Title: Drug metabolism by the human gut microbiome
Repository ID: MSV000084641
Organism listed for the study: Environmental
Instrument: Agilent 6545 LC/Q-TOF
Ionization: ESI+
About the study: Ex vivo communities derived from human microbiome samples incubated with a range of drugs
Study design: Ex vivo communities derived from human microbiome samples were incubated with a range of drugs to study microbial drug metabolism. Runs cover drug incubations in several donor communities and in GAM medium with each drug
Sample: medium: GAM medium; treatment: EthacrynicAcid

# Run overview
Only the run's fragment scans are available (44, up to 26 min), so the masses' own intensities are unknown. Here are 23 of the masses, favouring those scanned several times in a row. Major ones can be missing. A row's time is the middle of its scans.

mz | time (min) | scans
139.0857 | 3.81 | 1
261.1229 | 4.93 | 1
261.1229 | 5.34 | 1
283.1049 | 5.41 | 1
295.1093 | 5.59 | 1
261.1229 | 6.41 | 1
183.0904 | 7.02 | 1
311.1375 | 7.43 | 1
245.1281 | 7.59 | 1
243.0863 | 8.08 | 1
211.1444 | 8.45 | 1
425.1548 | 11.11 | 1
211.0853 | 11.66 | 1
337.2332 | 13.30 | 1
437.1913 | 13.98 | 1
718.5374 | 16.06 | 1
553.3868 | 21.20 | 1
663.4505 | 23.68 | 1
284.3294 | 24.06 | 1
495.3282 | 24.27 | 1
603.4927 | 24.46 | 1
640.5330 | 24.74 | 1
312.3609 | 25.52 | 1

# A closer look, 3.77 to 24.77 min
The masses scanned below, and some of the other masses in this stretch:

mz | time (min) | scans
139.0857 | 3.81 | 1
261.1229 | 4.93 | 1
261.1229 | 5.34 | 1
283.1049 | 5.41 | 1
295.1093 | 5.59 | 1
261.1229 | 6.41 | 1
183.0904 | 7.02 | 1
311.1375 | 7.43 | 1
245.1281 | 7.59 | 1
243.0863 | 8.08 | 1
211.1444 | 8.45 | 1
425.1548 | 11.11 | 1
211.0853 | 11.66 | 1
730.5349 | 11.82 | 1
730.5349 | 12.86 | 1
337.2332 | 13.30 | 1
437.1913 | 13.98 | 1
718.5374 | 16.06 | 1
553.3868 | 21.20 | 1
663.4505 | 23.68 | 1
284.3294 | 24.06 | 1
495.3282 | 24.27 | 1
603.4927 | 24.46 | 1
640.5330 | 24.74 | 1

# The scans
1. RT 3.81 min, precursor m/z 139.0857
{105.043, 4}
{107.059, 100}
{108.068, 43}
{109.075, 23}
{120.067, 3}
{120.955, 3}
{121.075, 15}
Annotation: Ion formula C7H11N2O+; adduct and structure open. Confidence 0.99.
Peaks: 121.075 = C7H9N2+ | 109.075 = C6H9N2+ | 107.059 = C6H7N2+

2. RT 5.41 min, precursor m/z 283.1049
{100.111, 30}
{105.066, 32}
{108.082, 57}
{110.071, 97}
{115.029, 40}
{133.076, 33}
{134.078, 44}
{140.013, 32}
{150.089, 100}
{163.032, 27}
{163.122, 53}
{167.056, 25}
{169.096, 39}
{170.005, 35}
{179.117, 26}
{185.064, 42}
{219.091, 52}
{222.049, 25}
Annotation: Likely cyclo(tyrosyl-prolyl), O=C1NC(Cc2ccc(O)cc2)C(=O)N2CCCC12 or a close isomer (C14H16N2O3, [M+Na]+). Confidence 0.85. Class: Carboxylic acids and derivatives. This ion alone may not settle the call.
Peaks: 222.049 = C12H9NNaO2+ | 179.117 = C10H15N2O+ | 169.096 = C8H13N2O2+ | 167.056 = C9H8N2Na+ | 163.122 = C10H15N2+ | 150.089 = C9H12NO+ | 133.076 = C8H9N2+

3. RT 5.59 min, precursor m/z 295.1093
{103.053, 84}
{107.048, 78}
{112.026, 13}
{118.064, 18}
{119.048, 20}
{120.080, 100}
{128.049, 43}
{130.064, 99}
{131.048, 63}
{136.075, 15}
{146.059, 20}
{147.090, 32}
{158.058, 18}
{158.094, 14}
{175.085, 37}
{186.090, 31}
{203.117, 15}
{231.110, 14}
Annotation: Ion C14H19N2O3S+, likely [M+H]+ of C14H18N2O3S; structure open. Confidence 0.99. Class: Carboxylic acids and derivatives.
Peaks: 231.110 = C13H15N2O2+ | 203.117 = C12H15N2O+ | 186.090 = C12H12NO+ | 175.085 = C10H11N2O+ | 158.094 = C11H12N+ | 158.058 = C10H8NO+ | 147.090 = C9H11N2+ | 146.059 = C9H8NO+ | 136.075 = C8H10NO+ | 131.048 = C9H7O+ | 130.064 = C9H8N+ | 128.049 = C9H6N+ | 120.080 = C8H10N+ | 119.048 = C8H7O+ | 118.064 = C8H8N+ | 107.048 = C7H7O+ | 103.053 = C8H7+

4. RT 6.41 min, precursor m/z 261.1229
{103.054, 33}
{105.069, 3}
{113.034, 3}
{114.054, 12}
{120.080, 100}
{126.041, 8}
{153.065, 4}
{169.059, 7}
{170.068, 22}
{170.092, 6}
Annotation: Tentative: cyclo(Phe-4-Hyp) (C14H16N2O3, [M+H]+), O=C1NC(Cc2ccccc2)C(=O)N2CC(O)CC12, or a close isomer.
Peaks: 169.059 = C7H9N2O3+ | 153.065 = C7H9N2O2+ | 120.080 = C8H10N+ | 114.054 = C5H8NO2+ | 113.034 = C4H5N2O2+ | 105.069 = C8H9+ | 103.054 = C8H7+

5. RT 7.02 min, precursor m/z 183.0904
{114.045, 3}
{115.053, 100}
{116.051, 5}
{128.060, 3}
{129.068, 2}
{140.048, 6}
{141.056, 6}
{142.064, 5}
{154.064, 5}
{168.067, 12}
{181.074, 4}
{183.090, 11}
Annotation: Putatively Harman (C12H10N2, [M+H]+): Cc1nccc2c1[nH]c1ccccc12.
Peaks: 183.090 = precursor | 154.064 = C11H8N+ | 142.064 = C10H8N+ | 140.048 = C10H6N+ | 129.068 = C10H9+ | 115.053 = C9H7+

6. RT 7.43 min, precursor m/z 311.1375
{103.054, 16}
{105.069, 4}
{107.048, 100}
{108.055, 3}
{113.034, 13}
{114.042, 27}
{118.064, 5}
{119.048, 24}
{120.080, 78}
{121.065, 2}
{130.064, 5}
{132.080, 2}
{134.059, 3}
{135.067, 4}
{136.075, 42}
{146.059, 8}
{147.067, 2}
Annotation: [M+H]+ of C18H18N2O3; a weak lead is cyclo(L-Tyr-Phe), O=C1NC(Cc2ccc(O)cc2)C(=O)NC1Cc1ccccc1 or something close to it. Confidence 0.53.
Peaks: 146.059 = C9H8NO+ | 136.075 = C8H10NO+ | 130.064 = C9H8N+ | 120.080 = C8H10N+ | 119.048 = C8H7O+ | 118.064 = C8H8N+ | 113.034 = C4H5N2O2+ | 107.048 = C7H7O+ | 103.054 = C8H7+
Candidates for C18H18N2O3 [M+H]+, with the chance of each: cyclo(L-Tyr-Phe), O=C1NC(Cc2ccc(O)cc2)C(=O)NC1Cc1ccccc1 (0.44) | other (0.56)

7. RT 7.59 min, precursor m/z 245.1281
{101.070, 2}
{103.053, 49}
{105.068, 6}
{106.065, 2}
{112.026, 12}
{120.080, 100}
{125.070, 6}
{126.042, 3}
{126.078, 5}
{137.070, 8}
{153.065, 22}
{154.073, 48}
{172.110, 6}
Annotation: Ion formula C14H17N2O2+; adduct and structure open. Confidence 1.00.
Peaks: 172.110 = C12H14N+ | 153.065 = C7H9N2O2+ | 137.070 = C7H9N2O+ | 125.070 = C6H9N2O+ | 120.080 = C8H10N+ | 105.068 = C8H9+ | 103.053 = C8H7+

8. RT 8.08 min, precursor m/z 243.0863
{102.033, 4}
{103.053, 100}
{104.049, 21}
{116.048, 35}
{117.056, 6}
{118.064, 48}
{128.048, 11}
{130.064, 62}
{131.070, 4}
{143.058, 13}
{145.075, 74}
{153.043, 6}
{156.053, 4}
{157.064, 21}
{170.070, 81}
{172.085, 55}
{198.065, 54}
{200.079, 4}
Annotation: Neutral formula C12H10N4O2 ([M+H]+); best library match lumichrome, SMILES Cc1cc2nc3nc(O)nc(O)c3nc2cc1C.
Peaks: 200.079 = C11H10N3O+ | 198.065 = C11H8N3O+ | 172.085 = C10H10N3+ | 170.070 = C10H8N3+ | 156.053 = C9H6N3+ | 145.075 = C9H9N2+ | 143.058 = C9H7N2+ | 130.064 = C9H8N+ | 128.048 = C9H6N+ | 118.064 = C8H8N+ | 116.048 = C8H6N+ | 104.049 = C7H6N+ | 103.053 = C8H7+

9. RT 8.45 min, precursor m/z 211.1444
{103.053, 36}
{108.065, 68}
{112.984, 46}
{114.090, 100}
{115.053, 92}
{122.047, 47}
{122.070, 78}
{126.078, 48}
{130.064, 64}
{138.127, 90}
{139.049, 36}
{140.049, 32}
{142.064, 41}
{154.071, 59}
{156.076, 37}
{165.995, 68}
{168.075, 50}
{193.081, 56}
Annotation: [M+H]+ of C11H18N2O2; a weak lead is Cyclo(proline-leucine), CC(C)CC1NC(=O)C2CCCN2C1=O or something close to it. Much of the strong signal is not assigned to this ion.

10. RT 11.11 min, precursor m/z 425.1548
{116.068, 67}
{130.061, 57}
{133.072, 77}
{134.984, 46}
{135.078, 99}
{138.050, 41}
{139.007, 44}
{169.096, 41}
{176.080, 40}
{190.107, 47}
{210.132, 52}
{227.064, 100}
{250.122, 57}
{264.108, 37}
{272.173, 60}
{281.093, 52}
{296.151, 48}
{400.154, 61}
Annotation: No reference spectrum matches. No formula scored well.

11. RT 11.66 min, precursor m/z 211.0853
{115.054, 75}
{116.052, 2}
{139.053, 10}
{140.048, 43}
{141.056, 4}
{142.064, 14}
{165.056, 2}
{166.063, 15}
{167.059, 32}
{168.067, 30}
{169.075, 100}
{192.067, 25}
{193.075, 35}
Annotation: Ion C13H11N2O+, likely [M+H]+ of C13H10N2O; structure open. Confidence 0.89.
Peaks: 193.075 = C13H9N2+ | 169.075 = C11H9N2+ | 167.059 = C11H7N2+ | 166.063 = C12H8N+ | 142.064 = C10H8N+ | 140.048 = C10H6N+ | 139.053 = C11H7+ | 115.054 = C9H7+

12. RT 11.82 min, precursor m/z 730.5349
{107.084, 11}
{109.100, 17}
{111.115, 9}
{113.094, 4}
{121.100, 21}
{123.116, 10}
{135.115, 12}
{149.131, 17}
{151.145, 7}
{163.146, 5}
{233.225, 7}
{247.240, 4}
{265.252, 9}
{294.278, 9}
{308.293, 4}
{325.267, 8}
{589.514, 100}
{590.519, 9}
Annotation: Level 3: PE 35:2 | C40H76NO8P | [M+H]+. Sum composition; the individual chains are not resolved.
Peaks: 589.514 = C38H69O4+ | 308.293 = C20H38NO+ | 294.278 = C19H36NO+ | 265.252 = C18H33O+ | 247.240 = C18H31+ | 233.225 = C17H29+ | 163.146 = C12H19+ | 149.131 = C11H17+ | 135.115 = C10H15+ | 123.116 = C9H15+ | 121.100 = C9H13+ | 113.094 = C7H13O+ | 111.115 = C8H15+ | 109.100 = C8H13+ | 107.084 = C8H11+

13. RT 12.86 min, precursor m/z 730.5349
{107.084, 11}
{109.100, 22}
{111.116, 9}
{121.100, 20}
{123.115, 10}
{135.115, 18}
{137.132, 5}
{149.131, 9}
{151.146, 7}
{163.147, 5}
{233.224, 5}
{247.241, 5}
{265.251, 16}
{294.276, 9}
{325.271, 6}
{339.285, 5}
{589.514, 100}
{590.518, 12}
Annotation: Fragments are those of a phosphatidylethanolamine. Mass fits PE 35:2, C40H76NO8P, as [M+H]+.
Peaks: 589.514 = C38H69O4+ | 339.285 = C21H39O3+ | 325.271 = C20H37O3+ | 294.276 = C19H36NO+ | 265.251 = C18H33O+ | 247.241 = C18H31+ | 233.224 = C17H29+ | 163.147 = C12H19+ | 151.146 = C11H19+ | 149.131 = C11H17+ | 137.132 = C10H17+ | 135.115 = C10H15+ | 123.115 = C9H15+ | 121.100 = C9H13+ | 111.116 = C8H15+ | 109.100 = C8H13+ | 107.084 = C8H11+

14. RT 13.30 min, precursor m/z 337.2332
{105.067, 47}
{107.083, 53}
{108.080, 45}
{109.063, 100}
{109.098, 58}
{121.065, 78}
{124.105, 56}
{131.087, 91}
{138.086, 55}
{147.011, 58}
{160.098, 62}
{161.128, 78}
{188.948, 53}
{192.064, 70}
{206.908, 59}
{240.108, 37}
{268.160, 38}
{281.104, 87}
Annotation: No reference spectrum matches. No formula scored well. Fragments with one fitting formula: 108.080 C7H10N+.

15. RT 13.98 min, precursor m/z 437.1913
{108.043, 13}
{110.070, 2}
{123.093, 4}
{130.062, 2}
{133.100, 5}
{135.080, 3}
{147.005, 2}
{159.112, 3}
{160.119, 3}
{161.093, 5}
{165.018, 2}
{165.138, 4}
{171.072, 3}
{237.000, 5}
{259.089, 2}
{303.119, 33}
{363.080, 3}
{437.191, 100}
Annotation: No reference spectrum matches. No formula scored well. Fragments with one fitting formula: 165.138 C10H17N2+, 133.100 C10H13+.

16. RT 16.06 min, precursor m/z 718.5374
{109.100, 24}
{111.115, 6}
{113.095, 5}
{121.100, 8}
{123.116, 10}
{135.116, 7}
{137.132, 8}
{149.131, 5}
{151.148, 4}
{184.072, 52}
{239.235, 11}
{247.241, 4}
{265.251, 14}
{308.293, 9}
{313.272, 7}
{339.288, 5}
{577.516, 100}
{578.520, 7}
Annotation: Ion formula C39H77NO8P+; adduct and structure open. Confidence 1.00.
Peaks: 577.516 = C37H69O4+ | 339.288 = C21H39O3+ | 313.272 = C19H37O3+ | 308.293 = C20H38NO+ | 265.251 = C18H33O+ | 247.241 = C18H31+ | 239.235 = C16H31O+ | 184.072 = C5H15NO4P+ | 151.148 = C11H19+ | 149.131 = C11H17+ | 137.132 = C10H17+ | 135.116 = C10H15+ | 123.116 = C9H15+ | 121.100 = C9H13+ | 113.095 = C7H13O+ | 111.115 = C8H15+ | 109.100 = C8H13+

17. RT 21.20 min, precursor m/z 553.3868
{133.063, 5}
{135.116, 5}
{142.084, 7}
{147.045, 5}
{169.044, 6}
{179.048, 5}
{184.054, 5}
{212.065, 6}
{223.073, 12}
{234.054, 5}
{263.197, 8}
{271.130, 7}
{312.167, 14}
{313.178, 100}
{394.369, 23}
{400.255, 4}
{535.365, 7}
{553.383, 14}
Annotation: [M+Na]+ of C33H54O5; a weak lead is vitamin e succinate, Cc1c(C)c2c(c(C)c1OC(=O)CCC(=O)O)CCC(C)(CCCC(C)CCCC(C)CCCC(C)C)O2 or something close to it. Confidence 0.58.
Peaks: 553.383 = precursor | 313.178 = C20H25O3+ | 179.048 = C13H7O+ | 169.044 = C6H10NaO4+ | 135.116 = C10H15+ | 133.063 = C9H9O+

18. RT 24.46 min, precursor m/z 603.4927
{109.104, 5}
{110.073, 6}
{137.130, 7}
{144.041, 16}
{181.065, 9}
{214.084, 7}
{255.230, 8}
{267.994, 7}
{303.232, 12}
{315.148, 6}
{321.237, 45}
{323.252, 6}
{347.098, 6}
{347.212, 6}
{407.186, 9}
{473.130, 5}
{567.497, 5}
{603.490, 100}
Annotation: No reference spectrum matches. No formula scored well.

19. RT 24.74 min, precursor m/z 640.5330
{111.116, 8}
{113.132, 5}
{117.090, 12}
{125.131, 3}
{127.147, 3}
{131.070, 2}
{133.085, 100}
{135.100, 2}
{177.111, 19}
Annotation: [M+NH4]+ of C34H70O9; a weak lead is CCCCCCCCCCCCCCCCCCOCCOCCOCCOCCOCCOCCOCCOCCO or something close to it. Confidence 0.66. Class: Organooxygen compounds.
Peaks: 117.090 = C6H13O2+ | 113.132 = C8H17+ | 111.116 = C8H15+

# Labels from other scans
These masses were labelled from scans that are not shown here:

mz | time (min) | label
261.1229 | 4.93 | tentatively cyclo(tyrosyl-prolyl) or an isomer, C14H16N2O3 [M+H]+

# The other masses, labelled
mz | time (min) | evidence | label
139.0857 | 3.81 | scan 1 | C7H11N2O+
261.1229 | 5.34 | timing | probably [M+H]+ of the molecule that gives 283.1049 (likely cyclo(tyrosyl-prolyl) or an isomer)
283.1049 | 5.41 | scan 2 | likely cyclo(tyrosyl-prolyl) or an isomer, C14H16N2O3 [M+Na]+
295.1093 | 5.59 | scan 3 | probably C14H18N2O3S [M+H]+
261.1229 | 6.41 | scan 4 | tentatively cyclo(Phe-4-Hyp) or an isomer, C14H16N2O3 [M+H]+
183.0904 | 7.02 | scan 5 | putatively Harman, C12H10N2 [M+H]+
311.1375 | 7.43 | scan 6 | tentatively cyclo(L-Tyr-Phe) or an isomer, C18H18N2O3 [M+H]+
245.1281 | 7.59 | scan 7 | C14H17N2O2+
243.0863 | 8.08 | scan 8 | putatively lumichrome, C12H10N4O2 [M+H]+
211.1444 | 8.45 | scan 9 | tentatively Cyclo(proline-leucine) or an isomer, C11H18N2O2 [M+H]+ (the spectrum may be mixed)
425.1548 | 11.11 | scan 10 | unknown
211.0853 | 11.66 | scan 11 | probably C13H10N2O [M+H]+
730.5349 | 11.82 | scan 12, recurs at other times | PE 35:2, C40H76NO8P [M+H]+ (perhaps background, or a peak's tail)
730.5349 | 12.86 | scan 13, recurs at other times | PE 35:2, C40H76NO8P [M+H]+ (perhaps background, or a peak's tail)
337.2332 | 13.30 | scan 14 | unknown
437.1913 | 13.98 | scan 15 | unknown
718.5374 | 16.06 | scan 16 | C39H77NO8P+
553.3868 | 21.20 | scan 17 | tentatively vitamin e succinate or an isomer, C33H54O5 [M+Na]+
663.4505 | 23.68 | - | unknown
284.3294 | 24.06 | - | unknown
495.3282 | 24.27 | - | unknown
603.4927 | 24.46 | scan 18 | unknown
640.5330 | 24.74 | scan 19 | tentatively CCCCCCCCCCCCCCCCCCOCCOCCOCCOCCOCCOCCOCCOCCO or an isomer, C34H70O9 [M+NH4]+, usually a lab contaminant
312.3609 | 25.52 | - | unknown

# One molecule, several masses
- At 5.41 min, 2 masses probably come from one molecule, likely cyclo(tyrosyl-prolyl) or an isomer (C14H16N2O3): 283.1049 [M+Na]+ and 261.1229 [M+H]+.